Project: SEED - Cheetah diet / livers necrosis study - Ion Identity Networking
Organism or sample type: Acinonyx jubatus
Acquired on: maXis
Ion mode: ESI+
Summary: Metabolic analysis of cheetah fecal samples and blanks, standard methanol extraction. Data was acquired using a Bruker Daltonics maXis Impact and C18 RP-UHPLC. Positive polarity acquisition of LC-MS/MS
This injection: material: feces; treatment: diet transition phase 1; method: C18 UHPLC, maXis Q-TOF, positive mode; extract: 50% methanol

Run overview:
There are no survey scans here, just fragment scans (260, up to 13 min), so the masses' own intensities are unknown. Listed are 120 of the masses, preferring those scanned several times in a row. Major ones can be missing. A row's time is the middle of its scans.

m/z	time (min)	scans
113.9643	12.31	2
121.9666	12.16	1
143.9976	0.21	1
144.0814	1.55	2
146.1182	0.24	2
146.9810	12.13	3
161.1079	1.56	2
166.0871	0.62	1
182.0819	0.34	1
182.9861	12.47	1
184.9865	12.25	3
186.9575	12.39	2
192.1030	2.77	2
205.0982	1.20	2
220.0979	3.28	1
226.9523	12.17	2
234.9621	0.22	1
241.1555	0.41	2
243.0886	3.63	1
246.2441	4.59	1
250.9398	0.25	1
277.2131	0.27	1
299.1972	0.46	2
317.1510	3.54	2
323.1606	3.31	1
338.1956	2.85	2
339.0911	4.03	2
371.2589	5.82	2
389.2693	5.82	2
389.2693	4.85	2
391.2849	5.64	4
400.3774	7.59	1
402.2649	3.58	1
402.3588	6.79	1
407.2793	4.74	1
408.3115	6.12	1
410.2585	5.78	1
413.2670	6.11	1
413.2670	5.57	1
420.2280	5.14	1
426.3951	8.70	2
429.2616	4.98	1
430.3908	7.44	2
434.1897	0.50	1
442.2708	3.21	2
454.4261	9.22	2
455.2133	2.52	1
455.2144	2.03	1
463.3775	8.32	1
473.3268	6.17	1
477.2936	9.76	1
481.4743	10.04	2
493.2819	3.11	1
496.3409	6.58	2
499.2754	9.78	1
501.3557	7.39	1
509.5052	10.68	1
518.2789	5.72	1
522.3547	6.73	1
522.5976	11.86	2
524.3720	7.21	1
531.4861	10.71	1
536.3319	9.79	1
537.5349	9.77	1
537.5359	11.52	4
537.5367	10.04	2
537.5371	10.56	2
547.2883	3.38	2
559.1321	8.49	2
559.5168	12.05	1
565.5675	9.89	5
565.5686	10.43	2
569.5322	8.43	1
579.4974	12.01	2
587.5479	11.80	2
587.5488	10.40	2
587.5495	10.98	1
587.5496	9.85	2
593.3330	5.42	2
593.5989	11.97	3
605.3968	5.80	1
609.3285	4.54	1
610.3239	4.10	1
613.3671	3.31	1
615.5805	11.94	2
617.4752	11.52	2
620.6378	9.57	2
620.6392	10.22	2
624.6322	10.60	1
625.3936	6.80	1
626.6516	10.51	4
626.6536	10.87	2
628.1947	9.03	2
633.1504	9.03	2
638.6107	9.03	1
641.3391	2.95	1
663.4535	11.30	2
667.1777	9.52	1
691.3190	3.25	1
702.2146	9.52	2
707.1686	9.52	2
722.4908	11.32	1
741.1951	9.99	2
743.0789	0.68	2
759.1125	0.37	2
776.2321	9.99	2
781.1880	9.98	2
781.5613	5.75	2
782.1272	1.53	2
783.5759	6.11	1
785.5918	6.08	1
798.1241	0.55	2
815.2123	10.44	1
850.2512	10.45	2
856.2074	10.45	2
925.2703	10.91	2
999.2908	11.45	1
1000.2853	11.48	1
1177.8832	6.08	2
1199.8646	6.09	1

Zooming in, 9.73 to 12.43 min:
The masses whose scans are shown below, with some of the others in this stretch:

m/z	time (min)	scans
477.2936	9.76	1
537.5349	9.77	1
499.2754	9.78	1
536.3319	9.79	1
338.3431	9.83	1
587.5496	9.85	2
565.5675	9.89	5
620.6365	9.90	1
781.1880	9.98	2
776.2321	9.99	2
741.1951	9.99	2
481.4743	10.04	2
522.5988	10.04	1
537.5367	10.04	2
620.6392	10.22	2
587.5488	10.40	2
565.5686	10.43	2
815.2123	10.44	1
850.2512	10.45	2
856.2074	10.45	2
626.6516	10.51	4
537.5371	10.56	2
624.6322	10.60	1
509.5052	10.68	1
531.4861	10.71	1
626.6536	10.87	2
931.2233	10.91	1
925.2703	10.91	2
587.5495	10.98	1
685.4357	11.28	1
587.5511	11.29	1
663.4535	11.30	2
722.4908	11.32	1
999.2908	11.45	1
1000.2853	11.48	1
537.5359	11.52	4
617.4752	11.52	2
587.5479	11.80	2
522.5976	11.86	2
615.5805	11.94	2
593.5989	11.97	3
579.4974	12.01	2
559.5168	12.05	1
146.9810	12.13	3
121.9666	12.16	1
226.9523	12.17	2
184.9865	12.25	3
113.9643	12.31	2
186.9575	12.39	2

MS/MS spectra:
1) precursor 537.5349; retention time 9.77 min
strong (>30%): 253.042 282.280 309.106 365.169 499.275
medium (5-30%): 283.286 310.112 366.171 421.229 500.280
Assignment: The ion is C34H69N2O2+. Some main peaks are unassigned, so the spectrum may be mixed.

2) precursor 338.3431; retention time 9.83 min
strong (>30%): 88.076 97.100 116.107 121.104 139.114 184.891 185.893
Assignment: C22H44NO+; most likely C22H43NO as [M+H]+. No structure assigned. Some main peaks are unassigned, so the spectrum may be mixed.

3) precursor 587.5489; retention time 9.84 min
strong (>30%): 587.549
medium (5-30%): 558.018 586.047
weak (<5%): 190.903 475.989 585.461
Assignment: The ion is C36H72N2NaO2+. This ion alone may not settle the call.

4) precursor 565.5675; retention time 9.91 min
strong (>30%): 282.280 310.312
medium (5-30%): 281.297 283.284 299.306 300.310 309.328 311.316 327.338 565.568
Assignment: Likely N-[2-(hexadecanoylamino)ethyl]octadecanamide, CCCCCCCCCCCCCCCCCC(=O)NCCNC(=O)CCCCCCCCCCCCCCC or a close isomer (C36H72N2O2, [M+H]+). Likely class: Fatty Acyls.
Fragment ions: 281.297 = C18H37N2+; 282.280 = C18H36NO+; 299.306 = C18H39N2O+; 309.328 = C20H41N2+; 310.312 = C20H40NO+; 327.338 = C20H43N2O+; 565.568 = C36H73N2O2+ (precursor)

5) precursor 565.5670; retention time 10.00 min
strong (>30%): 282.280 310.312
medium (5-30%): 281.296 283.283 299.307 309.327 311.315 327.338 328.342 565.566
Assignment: Likely N-[2-(hexadecanoylamino)ethyl]octadecanamide, CCCCCCCCCCCCCCCCCC(=O)NCCNC(=O)CCCCCCCCCCCCCCC or a close isomer (C36H72N2O2, [M+H]+). Likely class: Fatty Acyls.
Fragment ions: 281.296 = C18H37N2+; 282.280 = C18H36NO+; 299.307 = C18H39N2O+; 309.327 = C20H41N2+; 310.312 = C20H40NO+; 327.338 = C20H43N2O+; 565.566 = C36H73N2O2+ (precursor)

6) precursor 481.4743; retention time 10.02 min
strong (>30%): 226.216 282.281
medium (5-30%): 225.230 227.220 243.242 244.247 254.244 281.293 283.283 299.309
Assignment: Tentative formulas, best first: C30H61N2O2+ 0.48. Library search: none.

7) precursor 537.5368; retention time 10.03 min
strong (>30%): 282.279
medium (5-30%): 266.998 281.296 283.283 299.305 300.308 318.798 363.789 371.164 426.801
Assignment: C34H69N2O2+; most likely C34H68N2O2 as [M+H]+. No structure assigned. This scan alone may not settle the call.
Fragment ions: 281.296 = C18H37N2+; 282.279 = C18H36NO+; 299.305 = C18H39N2O+
Ranked candidates for C34H68N2O2 [M+H]+: 0.24 N-[2-(hexadecanoylamino)ethyl]hexadecanamide, CCCCCCCCCCCCCCCC(=O)NCCNC(=O)CCCCCCCCCCCCCCC; 0.04 2-hexyl-N-[2-(2-hexyldecanoylamino)ethyl]decanamide, CCCCCCCCC(CCCCCC)C(=O)NCCNC(=O)C(CCCCCC)CCCCCCCC; 0.72 none of these

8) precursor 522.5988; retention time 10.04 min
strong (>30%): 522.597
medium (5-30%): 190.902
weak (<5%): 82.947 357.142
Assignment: The ion is C36H76N+.

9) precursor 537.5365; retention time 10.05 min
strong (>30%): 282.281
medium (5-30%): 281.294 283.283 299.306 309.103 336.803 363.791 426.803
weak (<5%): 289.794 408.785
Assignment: Tentatively N-[2-(hexadecanoylamino)ethyl]hexadecanamide, CCCCCCCCCCCCCCCC(=O)NCCNC(=O)CCCCCCCCCCCCCCC or a related isomer (C34H68N2O2, [M+H]+). Likely class: Fatty Acyls. This scan alone may not settle the call.
Fragment ions: 282.281 = C18H36NO+; 299.306 = C18H39N2O+

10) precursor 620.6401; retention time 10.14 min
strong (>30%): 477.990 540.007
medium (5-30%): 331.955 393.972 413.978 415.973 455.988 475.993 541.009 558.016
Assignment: Likely inorganic or metal-containing ion. This scan alone may not settle the call.

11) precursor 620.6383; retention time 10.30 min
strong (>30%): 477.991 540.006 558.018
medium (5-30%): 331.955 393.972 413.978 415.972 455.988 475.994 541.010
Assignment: Likely inorganic or metal-containing ion.

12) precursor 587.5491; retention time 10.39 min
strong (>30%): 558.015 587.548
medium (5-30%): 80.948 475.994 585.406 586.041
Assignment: The ion is C36H72N2NaO2+. This ion alone may not settle the call.

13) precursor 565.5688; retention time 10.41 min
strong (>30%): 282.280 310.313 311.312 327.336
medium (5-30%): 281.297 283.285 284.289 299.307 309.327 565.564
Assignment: Likely N-[2-(hexadecanoylamino)ethyl]octadecanamide, CCCCCCCCCCCCCCCCCC(=O)NCCNC(=O)CCCCCCCCCCCCCCC or a close isomer (C36H72N2O2, [M+H]+). Likely class: Fatty Acyls.
Fragment ions: 281.297 = C18H37N2+; 282.280 = C18H36NO+; 299.307 = C18H39N2O+; 309.327 = C20H41N2+; 310.313 = C20H40NO+; 565.564 = C36H73N2O2+ (precursor)

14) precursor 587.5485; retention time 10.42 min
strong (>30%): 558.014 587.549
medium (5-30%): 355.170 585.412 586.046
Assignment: Elutes with scan 13, and together they fit one molecule, C36H72N2O2, as [M+H]+ there and [M+Na]+ here. The ion is then C36H72N2NaO2+.

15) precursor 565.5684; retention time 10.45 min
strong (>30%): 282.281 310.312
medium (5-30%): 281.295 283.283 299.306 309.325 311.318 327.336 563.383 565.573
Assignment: Likely N-[2-(hexadecanoylamino)ethyl]octadecanamide, CCCCCCCCCCCCCCCCCC(=O)NCCNC(=O)CCCCCCCCCCCCCCC or a close isomer (C36H72N2O2, [M+H]+). Likely class: Fatty Acyls.
Fragment ions: 281.295 = C18H37N2+; 282.281 = C18H36NO+; 299.306 = C18H39N2O+; 310.312 = C20H40NO+; 565.573 = C36H73N2O2+ (precursor)

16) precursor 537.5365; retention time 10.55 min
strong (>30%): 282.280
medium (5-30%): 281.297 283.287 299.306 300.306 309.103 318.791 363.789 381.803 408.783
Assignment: Tentatively N-[2-(hexadecanoylamino)ethyl]hexadecanamide, CCCCCCCCCCCCCCCC(=O)NCCNC(=O)CCCCCCCCCCCCCCC or a related isomer (C34H68N2O2, [M+H]+). Likely class: Fatty Acyls. This scan alone may not settle the call.
Fragment ions: 281.297 = C18H37N2+; 282.280 = C18H36NO+; 299.306 = C18H39N2O+

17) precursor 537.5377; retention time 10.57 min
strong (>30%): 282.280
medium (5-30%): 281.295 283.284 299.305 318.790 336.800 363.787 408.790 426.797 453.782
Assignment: Tentatively N-[2-(hexadecanoylamino)ethyl]hexadecanamide, CCCCCCCCCCCCCCCC(=O)NCCNC(=O)CCCCCCCCCCCCCCC or a related isomer (C34H68N2O2, [M+H]+). Likely class: Fatty Acyls. This scan alone may not settle the call.
Fragment ions: 281.295 = C18H37N2+; 282.280 = C18H36NO+; 299.305 = C18H39N2O+

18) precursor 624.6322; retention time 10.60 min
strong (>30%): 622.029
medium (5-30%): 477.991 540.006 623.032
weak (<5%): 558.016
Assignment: Best ion formula, uncertain: C40H82NO3+. Some main peaks are unassigned, so the spectrum may be mixed.

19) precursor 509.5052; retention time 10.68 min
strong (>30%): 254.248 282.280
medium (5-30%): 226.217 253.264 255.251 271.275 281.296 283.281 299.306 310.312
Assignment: Tentatively N-[2-(tetradecanoylamino)ethyl]hexadecanamide, CCCCCCCCCCCCCCCC(=O)NCCNC(=O)CCCCCCCCCCCCC or a related isomer (C32H64N2O2, [M+H]+). Likely class: Fatty Acyls.
Fragment ions: 226.217 = C14H28NO+; 253.264 = C16H33N2+; 254.248 = C16H32NO+; 271.275 = C16H35N2O+; 281.296 = C18H37N2+; 282.280 = C18H36NO+; 299.306 = C18H39N2O+; 310.312 = C20H40NO+

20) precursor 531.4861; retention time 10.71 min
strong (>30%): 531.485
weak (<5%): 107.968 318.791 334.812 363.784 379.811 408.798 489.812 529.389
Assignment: Appears at about the same time as scan 19, and the two masses fit one molecule, C32H64N2O2, as [M+H]+ there and [M+Na]+ here. So this ion is probably C32H64N2NaO2+.

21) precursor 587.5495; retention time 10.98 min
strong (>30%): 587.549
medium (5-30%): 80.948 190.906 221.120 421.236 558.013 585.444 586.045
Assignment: Likely inorganic or metal-containing ion. This scan alone may not settle the call.

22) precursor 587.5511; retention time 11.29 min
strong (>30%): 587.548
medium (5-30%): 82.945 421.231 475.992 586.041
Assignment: Likely inorganic or metal-containing ion. This scan alone may not settle the call.

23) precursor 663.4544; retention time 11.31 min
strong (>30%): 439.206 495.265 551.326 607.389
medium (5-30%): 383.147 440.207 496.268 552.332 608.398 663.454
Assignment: Best ion formula, uncertain: C42H64O4P+. This ion alone may not settle the call.

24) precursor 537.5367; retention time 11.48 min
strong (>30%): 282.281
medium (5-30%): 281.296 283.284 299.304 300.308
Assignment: Tentatively N-[2-(hexadecanoylamino)ethyl]hexadecanamide, CCCCCCCCCCCCCCCC(=O)NCCNC(=O)CCCCCCCCCCCCCCC or a related isomer (C34H68N2O2, [M+H]+). Likely class: Fatty Acyls.
Fragment ions: 281.296 = C18H37N2+; 282.281 = C18H36NO+

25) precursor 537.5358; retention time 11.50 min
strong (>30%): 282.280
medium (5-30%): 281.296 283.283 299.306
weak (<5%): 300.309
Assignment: Tentatively N-[2-(hexadecanoylamino)ethyl]hexadecanamide, CCCCCCCCCCCCCCCC(=O)NCCNC(=O)CCCCCCCCCCCCCCC or a related isomer (C34H68N2O2, [M+H]+). Likely class: Fatty Acyls.
Fragment ions: 281.296 = C18H37N2+; 282.280 = C18H36NO+; 299.306 = C18H39N2O+

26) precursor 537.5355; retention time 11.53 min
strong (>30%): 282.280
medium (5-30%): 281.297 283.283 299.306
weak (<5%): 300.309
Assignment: Tentatively N-[2-(hexadecanoylamino)ethyl]hexadecanamide, CCCCCCCCCCCCCCCC(=O)NCCNC(=O)CCCCCCCCCCCCCCC or a related isomer (C34H68N2O2, [M+H]+). Likely class: Fatty Acyls.
Fragment ions: 281.297 = C18H37N2+; 282.280 = C18H36NO+; 299.306 = C18H39N2O+

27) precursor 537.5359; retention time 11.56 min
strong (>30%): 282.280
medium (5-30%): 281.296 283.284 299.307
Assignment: Tentatively N-[2-(hexadecanoylamino)ethyl]hexadecanamide, CCCCCCCCCCCCCCCC(=O)NCCNC(=O)CCCCCCCCCCCCCCC or a related isomer (C34H68N2O2, [M+H]+). Likely class: Fatty Acyls.
Fragment ions: 281.296 = C18H37N2+; 282.280 = C18H36NO+; 299.307 = C18H39N2O+

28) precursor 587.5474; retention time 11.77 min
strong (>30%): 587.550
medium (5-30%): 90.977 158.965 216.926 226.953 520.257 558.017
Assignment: Likely inorganic or metal-containing ion.

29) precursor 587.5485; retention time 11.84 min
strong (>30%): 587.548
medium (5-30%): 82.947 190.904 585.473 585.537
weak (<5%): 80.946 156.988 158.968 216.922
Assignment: Likely inorganic or metal-containing ion. This scan alone may not settle the call.

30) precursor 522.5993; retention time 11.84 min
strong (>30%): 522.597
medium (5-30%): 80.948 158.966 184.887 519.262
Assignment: Best ion formula, uncertain: C36H76N+.

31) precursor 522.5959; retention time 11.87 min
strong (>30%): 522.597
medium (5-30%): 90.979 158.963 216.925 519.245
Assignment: Best ion formula, uncertain: C36H76N+.

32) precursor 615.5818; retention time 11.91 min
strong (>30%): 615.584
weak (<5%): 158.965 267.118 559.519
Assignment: Likely inorganic or metal-containing ion. This scan alone may not settle the call.

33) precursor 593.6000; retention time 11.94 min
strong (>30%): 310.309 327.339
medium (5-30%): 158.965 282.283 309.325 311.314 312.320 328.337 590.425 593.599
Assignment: Best ion formula, uncertain: C38H77N2O2+. This spectrum alone may not be enough to confirm it.

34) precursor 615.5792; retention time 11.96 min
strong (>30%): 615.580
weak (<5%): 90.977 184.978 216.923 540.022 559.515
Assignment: Likely inorganic or metal-containing ion. This scan alone may not settle the call.

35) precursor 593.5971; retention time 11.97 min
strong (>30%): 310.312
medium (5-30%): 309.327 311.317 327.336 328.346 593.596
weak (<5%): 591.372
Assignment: Best ion formula, uncertain: C38H77N2O2+. This spectrum alone may not be enough to confirm it.
Fragment ions: 309.327 = C20H41N2+; 310.312 = C20H40NO+; 593.596 = C38H77N2O2+ (precursor)
Ranked candidates for C38H76N2O2 [M+H]+: 0.35 CCCCCCCCCCCCCCCCCC(=O)NCCNC(=O)CCCCCCCCCCCCCCCCC; 0.65 none of these

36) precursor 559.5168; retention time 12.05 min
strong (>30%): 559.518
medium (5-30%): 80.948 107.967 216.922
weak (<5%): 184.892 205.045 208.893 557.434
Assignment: Likely inorganic or metal-containing ion. This scan alone may not settle the call.

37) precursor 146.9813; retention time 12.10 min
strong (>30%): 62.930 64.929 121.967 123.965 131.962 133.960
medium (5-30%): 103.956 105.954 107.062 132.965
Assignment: Likely inorganic or metal-containing ion.

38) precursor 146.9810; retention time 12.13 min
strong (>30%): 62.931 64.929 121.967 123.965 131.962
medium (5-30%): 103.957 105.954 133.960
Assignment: Likely inorganic or metal-containing ion.

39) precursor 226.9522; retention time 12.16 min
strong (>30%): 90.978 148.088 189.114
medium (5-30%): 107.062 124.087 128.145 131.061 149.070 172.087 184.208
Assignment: Likely salt cluster ion. This scan alone may not settle the call.

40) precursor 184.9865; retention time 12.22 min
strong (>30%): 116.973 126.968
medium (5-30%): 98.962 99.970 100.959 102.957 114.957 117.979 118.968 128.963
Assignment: Likely inorganic or metal-containing ion.

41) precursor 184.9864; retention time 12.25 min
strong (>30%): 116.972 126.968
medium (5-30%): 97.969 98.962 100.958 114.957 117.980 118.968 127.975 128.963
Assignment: Likely inorganic or metal-containing ion.

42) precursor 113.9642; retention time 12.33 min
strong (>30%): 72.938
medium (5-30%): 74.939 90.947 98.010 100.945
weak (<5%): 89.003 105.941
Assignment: Likely inorganic or metal-containing ion.

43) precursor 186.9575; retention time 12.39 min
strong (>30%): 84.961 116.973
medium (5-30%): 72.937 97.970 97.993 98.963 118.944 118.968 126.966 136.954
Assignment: Likely inorganic or metal-containing ion.

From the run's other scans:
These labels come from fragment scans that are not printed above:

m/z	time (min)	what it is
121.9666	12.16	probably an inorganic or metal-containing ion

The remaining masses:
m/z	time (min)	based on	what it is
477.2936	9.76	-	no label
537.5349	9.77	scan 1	probably C34H69N2O2+ (the spectrum may be mixed)
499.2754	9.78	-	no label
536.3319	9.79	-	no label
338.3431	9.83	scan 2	probably C22H43NO [M+H]+ (the spectrum may be mixed)
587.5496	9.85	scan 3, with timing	probably [M+Na]+ of the molecule that gives 565.5675 (likely N-[2-(hexadecanoylamino)ethyl]octadecanamide or an isomer), usually a lab contaminant
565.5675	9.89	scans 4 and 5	likely N-[2-(hexadecanoylamino)ethyl]octadecanamide or an isomer, C36H72N2O2 [M+H]+, usually a lab contaminant
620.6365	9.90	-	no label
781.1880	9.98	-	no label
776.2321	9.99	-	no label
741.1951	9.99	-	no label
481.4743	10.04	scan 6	no label
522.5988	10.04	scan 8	probably C36H76N+
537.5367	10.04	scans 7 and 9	tentatively N-[2-(hexadecanoylamino)ethyl]hexadecanamide or an isomer, C34H68N2O2 [M+H]+, usually a lab contaminant
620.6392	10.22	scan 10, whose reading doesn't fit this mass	no label
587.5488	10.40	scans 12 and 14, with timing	probably [M+Na]+ of the molecule that gives 565.5686 (likely N-[2-(hexadecanoylamino)ethyl]octadecanamide or an isomer), usually a lab contaminant
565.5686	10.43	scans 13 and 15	likely N-[2-(hexadecanoylamino)ethyl]octadecanamide or an isomer, C36H72N2O2 [M+H]+, usually a lab contaminant
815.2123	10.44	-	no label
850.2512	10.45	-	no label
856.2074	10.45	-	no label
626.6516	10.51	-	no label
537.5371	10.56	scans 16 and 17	tentatively N-[2-(hexadecanoylamino)ethyl]hexadecanamide or an isomer, C34H68N2O2 [M+H]+, usually a lab contaminant
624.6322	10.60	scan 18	tentatively C40H82NO3+ (the spectrum may be mixed)
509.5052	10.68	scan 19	tentatively N-[2-(tetradecanoylamino)ethyl]hexadecanamide or an isomer, C32H64N2O2 [M+H]+, usually a lab contaminant
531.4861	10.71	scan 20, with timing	probably [M+Na]+ of the molecule that gives 509.5052 (C32H64N2O2), usually a lab contaminant
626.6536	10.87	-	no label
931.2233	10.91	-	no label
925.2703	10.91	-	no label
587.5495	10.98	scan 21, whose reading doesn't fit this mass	no label
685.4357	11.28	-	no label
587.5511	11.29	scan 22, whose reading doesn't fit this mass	no label
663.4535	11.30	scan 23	tentatively C42H64O4P+
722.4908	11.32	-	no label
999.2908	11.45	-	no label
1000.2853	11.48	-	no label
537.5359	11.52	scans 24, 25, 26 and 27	tentatively N-[2-(hexadecanoylamino)ethyl]hexadecanamide or an isomer, C34H68N2O2 [M+H]+, usually a lab contaminant
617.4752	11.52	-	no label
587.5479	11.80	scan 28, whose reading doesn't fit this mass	no label
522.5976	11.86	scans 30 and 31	tentatively C36H76N+
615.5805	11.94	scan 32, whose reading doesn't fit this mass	no label
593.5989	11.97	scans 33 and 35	tentatively C38H77N2O2+
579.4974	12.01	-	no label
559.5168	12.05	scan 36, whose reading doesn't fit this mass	no label
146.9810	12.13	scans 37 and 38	probably an inorganic or metal-containing ion
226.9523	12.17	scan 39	probably a salt cluster ion
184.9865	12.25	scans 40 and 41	probably an inorganic or metal-containing ion
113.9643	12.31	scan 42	probably an inorganic or metal-containing ion
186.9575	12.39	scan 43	probably an inorganic or metal-containing ion

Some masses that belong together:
- At 9.89 min, 2 masses probably come from one molecule, likely N-[2-(hexadecanoylamino)ethyl]octadecanamide or an isomer (C36H72N2O2), usually a lab contaminant: 565.5675 [M+H]+ and 587.5496 [M+Na]+.
- At 10.43 min, 2 masses probably come from one molecule, likely N-[2-(hexadecanoylamino)ethyl]octadecanamide or an isomer (C36H72N2O2), usually a lab contaminant: 565.5686 [M+H]+ and 587.5488 [M+Na]+.
- At 10.68 min, 2 masses probably come from one molecule, tentatively N-[2-(tetradecanoylamino)ethyl]hexadecanamide or an isomer (C32H64N2O2), usually a lab contaminant: 509.5052 [M+H]+ and 531.4861 [M+Na]+.